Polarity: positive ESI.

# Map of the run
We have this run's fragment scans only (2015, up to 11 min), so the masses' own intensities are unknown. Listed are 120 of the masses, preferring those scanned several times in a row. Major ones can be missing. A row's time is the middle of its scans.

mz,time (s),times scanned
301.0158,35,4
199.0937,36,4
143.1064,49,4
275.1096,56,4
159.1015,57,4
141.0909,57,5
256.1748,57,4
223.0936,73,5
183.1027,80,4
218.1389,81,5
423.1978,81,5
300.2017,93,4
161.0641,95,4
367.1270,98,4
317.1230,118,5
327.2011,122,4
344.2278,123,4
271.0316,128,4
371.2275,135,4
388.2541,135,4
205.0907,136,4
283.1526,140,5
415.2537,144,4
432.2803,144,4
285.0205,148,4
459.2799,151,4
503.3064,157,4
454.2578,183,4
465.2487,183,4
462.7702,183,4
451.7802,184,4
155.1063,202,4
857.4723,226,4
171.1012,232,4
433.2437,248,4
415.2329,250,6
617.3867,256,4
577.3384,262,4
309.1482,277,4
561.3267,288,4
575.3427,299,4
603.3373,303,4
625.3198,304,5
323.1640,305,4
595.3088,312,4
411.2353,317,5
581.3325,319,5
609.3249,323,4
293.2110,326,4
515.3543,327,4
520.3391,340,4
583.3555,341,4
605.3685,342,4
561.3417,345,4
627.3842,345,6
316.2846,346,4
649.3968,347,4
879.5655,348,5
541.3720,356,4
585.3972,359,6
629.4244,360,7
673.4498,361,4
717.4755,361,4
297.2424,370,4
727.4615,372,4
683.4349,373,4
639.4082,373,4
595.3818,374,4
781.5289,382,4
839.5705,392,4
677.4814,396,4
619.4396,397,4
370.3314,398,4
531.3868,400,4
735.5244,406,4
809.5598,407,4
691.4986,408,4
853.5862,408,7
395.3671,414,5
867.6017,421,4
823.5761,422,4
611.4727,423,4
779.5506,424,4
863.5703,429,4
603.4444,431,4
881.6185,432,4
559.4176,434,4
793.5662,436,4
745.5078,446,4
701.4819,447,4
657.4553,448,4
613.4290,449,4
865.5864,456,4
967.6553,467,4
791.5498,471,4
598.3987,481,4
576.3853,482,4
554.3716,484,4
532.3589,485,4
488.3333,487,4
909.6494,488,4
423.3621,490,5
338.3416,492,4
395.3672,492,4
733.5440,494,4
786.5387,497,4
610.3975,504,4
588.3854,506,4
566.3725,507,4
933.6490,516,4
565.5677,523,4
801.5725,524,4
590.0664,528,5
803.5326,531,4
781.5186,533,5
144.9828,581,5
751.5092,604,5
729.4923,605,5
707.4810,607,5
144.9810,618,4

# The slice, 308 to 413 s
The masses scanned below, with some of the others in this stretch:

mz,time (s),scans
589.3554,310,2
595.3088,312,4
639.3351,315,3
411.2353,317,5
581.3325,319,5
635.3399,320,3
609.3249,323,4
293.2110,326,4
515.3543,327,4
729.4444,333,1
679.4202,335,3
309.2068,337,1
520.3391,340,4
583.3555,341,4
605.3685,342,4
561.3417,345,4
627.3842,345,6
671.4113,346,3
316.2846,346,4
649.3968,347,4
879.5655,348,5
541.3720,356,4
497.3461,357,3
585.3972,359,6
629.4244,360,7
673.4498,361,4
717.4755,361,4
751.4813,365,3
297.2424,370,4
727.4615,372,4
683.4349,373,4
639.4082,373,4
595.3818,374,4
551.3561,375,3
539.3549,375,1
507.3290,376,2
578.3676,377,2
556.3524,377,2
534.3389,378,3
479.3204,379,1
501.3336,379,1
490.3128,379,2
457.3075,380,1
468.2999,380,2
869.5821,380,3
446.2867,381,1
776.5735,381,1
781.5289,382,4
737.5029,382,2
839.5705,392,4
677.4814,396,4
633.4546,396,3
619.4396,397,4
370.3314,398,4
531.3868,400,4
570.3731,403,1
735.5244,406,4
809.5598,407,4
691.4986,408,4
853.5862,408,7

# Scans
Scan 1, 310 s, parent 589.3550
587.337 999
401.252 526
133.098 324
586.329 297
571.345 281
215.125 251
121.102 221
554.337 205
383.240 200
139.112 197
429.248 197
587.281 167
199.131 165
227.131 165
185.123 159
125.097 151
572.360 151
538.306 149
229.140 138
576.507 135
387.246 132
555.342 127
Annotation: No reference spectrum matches. No confident formula. Losses from the precursor: H2O to 571.345. By mass alone: 139.112 C9H15O+.

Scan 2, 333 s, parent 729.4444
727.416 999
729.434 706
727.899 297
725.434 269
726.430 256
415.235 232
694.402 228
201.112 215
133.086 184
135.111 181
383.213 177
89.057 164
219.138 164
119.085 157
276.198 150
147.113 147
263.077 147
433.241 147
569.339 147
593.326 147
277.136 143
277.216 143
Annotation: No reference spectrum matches. No confident formula. By mass alone: 147.113 C6H15N2O2+, 119.085 C9H11+.

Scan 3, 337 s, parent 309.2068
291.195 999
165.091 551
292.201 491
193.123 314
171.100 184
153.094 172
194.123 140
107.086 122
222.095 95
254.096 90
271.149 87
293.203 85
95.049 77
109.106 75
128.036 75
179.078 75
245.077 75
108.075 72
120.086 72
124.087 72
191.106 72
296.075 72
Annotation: Ion formula C18H29O4+; adduct and structure open.
Assigned peaks: m/z 291.195 C18H27O3+ loss of H2O; m/z 191.106 C12H15O2+; m/z 165.091 C10H13O2+; m/z 107.086 C8H11+; m/z 95.049 C6H7O+

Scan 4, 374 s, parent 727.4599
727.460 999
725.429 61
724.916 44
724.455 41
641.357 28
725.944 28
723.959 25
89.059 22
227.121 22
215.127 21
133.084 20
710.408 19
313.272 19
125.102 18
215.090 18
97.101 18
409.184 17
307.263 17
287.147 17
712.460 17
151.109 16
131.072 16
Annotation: Tentative composition C39H67O12+. A better scan would help confirm this.

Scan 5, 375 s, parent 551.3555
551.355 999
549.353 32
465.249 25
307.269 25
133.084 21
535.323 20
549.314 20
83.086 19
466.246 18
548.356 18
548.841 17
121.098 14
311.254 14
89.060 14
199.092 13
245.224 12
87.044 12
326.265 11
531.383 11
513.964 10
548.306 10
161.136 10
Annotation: Tentative composition C29H52NaO8+. Another ion of the same compound would help confirm this.

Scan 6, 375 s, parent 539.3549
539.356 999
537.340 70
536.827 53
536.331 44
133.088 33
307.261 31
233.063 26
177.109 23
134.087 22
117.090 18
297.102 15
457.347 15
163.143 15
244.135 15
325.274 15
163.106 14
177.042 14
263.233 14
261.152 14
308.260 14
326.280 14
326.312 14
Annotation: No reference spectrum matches. No confident formula. By mass alone: 163.143 C7H19N2O2+.

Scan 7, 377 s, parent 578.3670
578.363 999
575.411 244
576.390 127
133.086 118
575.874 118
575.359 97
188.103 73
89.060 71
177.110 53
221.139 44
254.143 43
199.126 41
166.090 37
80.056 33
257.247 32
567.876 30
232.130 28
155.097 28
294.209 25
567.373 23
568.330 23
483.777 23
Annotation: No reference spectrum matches. No confident formula. By mass alone: 133.086 C6H13O3+, 89.060 C4H9O2+. Often a marker: 133.086 (polyethylene glycol unit), 89.060 (polyethylene glycol unit); isomers are possible.

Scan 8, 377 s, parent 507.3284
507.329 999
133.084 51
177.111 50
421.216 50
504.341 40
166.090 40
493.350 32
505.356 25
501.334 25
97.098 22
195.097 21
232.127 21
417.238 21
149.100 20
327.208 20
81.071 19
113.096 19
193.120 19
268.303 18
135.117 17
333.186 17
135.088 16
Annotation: Ion formula C27H48NaO7+; adduct and structure open. Another ion of the same compound would help confirm this.

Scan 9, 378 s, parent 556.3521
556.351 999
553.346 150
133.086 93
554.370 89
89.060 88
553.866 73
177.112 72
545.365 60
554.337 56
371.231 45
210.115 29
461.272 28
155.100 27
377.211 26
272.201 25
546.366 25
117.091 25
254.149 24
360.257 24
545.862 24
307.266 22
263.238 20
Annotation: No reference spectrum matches. No confident formula. By mass alone: 133.086 C6H13O3+, 117.091 C6H13O2+. Often a marker: 133.086 (polyethylene glycol unit); isomers are possible.

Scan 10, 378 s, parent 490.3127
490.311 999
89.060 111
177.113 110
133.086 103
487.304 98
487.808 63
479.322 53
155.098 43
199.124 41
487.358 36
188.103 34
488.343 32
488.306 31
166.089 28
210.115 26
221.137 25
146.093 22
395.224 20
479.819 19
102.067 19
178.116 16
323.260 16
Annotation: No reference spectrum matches. No confident formula. By mass alone: 133.086 C6H13O3+, 89.060 C4H9O2+. Often a marker: 133.086 (polyethylene glycol unit), 89.060 (polyethylene glycol unit); isomers are possible.

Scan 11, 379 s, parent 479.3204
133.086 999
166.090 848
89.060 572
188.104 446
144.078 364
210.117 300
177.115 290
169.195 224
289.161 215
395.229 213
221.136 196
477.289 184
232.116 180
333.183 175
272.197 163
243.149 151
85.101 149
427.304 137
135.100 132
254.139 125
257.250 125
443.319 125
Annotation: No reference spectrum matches. No confident formula. By mass alone: 169.195 C12H25+, 133.086 C6H13O3+, 89.060 C4H9O2+, 85.101 C6H13+. Often a marker: 133.086 (polyethylene glycol unit), 89.060 (polyethylene glycol unit); isomers are possible.

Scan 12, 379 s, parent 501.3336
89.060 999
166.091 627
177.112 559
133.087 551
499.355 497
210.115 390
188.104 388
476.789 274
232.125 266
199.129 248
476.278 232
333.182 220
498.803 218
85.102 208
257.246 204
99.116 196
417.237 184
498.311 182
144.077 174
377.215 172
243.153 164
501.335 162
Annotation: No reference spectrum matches. No confident formula. By mass alone: 144.077 C5H10N3O2+, 99.116 C7H15+, 85.102 C6H13+.

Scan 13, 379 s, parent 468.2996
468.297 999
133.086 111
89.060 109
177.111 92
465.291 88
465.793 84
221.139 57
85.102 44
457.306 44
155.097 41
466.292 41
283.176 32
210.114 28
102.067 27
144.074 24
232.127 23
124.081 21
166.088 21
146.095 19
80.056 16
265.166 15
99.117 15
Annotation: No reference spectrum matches. No confident formula. By mass alone: 133.086 C6H13O3+, 99.117 C7H15+, 89.060 C4H9O2+, 85.102 C6H13+. Often a marker: 133.086 (polyethylene glycol unit), 89.060 (polyethylene glycol unit); isomers are possible.

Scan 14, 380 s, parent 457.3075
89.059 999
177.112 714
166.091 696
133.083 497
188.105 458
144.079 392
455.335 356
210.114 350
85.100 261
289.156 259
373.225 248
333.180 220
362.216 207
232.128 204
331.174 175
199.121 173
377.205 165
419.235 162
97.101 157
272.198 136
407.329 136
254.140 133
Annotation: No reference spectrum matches. No confident formula. By mass alone: 97.101 C7H13+, 89.059 C4H9O2+. Often a marker: 89.059 (polyethylene glycol unit); isomers are possible.

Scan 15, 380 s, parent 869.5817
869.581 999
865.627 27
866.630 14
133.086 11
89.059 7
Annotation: Tentative composition C42H86NaO16+. Another ion of the same compound would help confirm this.

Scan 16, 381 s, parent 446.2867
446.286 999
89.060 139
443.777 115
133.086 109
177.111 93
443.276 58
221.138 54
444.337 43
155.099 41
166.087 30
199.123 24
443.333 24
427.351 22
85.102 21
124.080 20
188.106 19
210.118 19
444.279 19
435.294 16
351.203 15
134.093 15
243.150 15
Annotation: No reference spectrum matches. No confident formula. By mass alone: 133.086 C6H13O3+, 89.060 C4H9O2+, 85.102 C6H13+. Often a marker: 133.086 (polyethylene glycol unit), 89.060 (polyethylene glycol unit); isomers are possible.

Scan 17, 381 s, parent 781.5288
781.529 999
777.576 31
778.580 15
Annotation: Tentative composition C38H78NaO14+. Another ion of the same compound would help confirm this.

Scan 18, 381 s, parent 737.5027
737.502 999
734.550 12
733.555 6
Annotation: Tentative composition C36H74NaO13+. A better scan would help confirm this.

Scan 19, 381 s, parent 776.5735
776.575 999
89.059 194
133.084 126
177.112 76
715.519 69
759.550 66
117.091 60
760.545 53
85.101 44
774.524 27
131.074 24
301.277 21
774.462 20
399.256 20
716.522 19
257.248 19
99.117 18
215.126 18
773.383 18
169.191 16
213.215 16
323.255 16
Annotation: Likely formula C38H78O14 ([M+NH4]+, ion C38H82NO14+). A better scan would help confirm this.
Assigned peaks: m/z 776.575 C38H82NO14+ (precursor); m/z 715.519 C36H75O13+ loss of C2H7NO; m/z 257.248 C16H33O2+; m/z 177.112 C8H17O4+; m/z 117.091 C6H13O2+; m/z 99.117 C7H15+; m/z 89.059 C4H9O2+; m/z 85.101 C6H13+
Ranked candidates for C38H78O14 [M+NH4]+: 0.23 CCCCCCCCCCCCOCCOCCOCCOCCOCCOCCOCCOCCOCCOCCOCCOCCOCCO; 0.77 other

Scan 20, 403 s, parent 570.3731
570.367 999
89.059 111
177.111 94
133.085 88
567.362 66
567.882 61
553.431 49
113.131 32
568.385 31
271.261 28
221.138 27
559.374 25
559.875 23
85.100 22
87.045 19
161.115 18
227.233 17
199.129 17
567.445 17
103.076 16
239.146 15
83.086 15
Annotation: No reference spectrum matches. No confident formula. By mass alone: 89.059 C4H9O2+, 87.045 C4H7O2+, 85.100 C6H13+. Often a marker: 89.059 (polyethylene glycol unit); isomers are possible.

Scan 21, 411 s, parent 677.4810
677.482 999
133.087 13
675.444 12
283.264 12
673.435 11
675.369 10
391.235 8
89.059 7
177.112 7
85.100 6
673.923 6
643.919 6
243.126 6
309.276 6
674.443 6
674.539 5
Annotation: Ion formula C34H70NaO11+; adduct and structure open. Another ion of the same compound would help confirm this.

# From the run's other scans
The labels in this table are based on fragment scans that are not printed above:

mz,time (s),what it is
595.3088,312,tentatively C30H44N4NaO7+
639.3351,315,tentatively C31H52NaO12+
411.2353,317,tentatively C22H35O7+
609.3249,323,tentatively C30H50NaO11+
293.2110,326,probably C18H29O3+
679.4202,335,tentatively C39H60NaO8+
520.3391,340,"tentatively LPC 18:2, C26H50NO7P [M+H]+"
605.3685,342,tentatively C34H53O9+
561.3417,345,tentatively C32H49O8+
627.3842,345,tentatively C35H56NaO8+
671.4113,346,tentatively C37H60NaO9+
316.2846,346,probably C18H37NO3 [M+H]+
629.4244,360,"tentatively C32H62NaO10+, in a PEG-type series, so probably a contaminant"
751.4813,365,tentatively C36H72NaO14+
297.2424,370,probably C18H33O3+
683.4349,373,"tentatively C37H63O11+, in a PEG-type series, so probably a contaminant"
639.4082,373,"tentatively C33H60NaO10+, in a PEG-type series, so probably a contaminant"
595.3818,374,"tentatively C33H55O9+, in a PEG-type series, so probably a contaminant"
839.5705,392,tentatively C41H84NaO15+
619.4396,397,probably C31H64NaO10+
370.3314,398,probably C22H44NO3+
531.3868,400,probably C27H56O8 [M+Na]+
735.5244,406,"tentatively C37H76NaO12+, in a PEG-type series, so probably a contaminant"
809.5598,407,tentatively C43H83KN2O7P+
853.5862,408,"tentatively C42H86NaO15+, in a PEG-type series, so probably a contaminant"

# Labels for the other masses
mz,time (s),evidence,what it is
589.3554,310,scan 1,unassigned
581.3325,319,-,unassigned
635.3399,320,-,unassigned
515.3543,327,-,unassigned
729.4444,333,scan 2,unassigned
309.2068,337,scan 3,C18H29O4+
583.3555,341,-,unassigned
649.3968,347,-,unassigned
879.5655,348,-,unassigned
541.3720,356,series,"probably a PEG-type polymer or detergent, in a series with steps of C2H4O"
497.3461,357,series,"probably a PEG-type polymer or detergent, in a series with steps of C2H4O"
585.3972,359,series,"probably a PEG-type polymer or detergent, in a series with steps of C2H4O"
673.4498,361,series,"probably a PEG-type polymer or detergent, in a series with steps of C2H4O"
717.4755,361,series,"probably a PEG-type polymer or detergent, in a series with steps of C2H4O"
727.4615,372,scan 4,"tentatively C39H67O12+, in a PEG-type series, so probably a contaminant"
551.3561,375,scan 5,"tentatively C29H52NaO8+, in a PEG-type series, so probably a contaminant"
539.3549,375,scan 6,unassigned
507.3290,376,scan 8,"probably C27H48NaO7+, in a PEG-type series, so probably a contaminant"
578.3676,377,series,"probably a PEG-type polymer or detergent, in a series with steps of C2H4O"
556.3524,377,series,"probably a PEG-type polymer or detergent, in a series with steps of C2H4O"
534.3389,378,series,"probably a PEG-type polymer or detergent, in a series with steps of C2H4O"
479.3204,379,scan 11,unassigned
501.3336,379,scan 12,unassigned
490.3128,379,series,"probably a PEG-type polymer or detergent, in a series with steps of C2H4O"
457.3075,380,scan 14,unassigned
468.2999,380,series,"probably a PEG-type polymer or detergent, in a series with steps of C2H4O"
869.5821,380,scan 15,"tentatively C42H86NaO16+, in a PEG-type series, so probably a contaminant"
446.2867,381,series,"probably a PEG-type polymer or detergent, in a series with steps of C2H4O"
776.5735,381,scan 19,probably C38H78O14 [M+NH4]+
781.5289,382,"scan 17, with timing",probably [M+Na]+ of the molecule that gives 776.5735 (C38H78O14)
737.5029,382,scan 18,"tentatively C36H74NaO13+, in a PEG-type series, so probably a contaminant"
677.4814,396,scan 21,"probably C34H70NaO11+, in a PEG-type series, so probably a contaminant"
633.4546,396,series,"probably a PEG-type polymer or detergent, in a series with steps of C2H4O"
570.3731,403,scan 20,unassigned
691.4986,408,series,"probably a PEG-type polymer or detergent, in a series with steps of C2H4O"

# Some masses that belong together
- At 381 s, 2 masses probably come from one molecule, C38H78O14: 776.5735 [M+NH4]+ and 781.5289 [M+Na]+.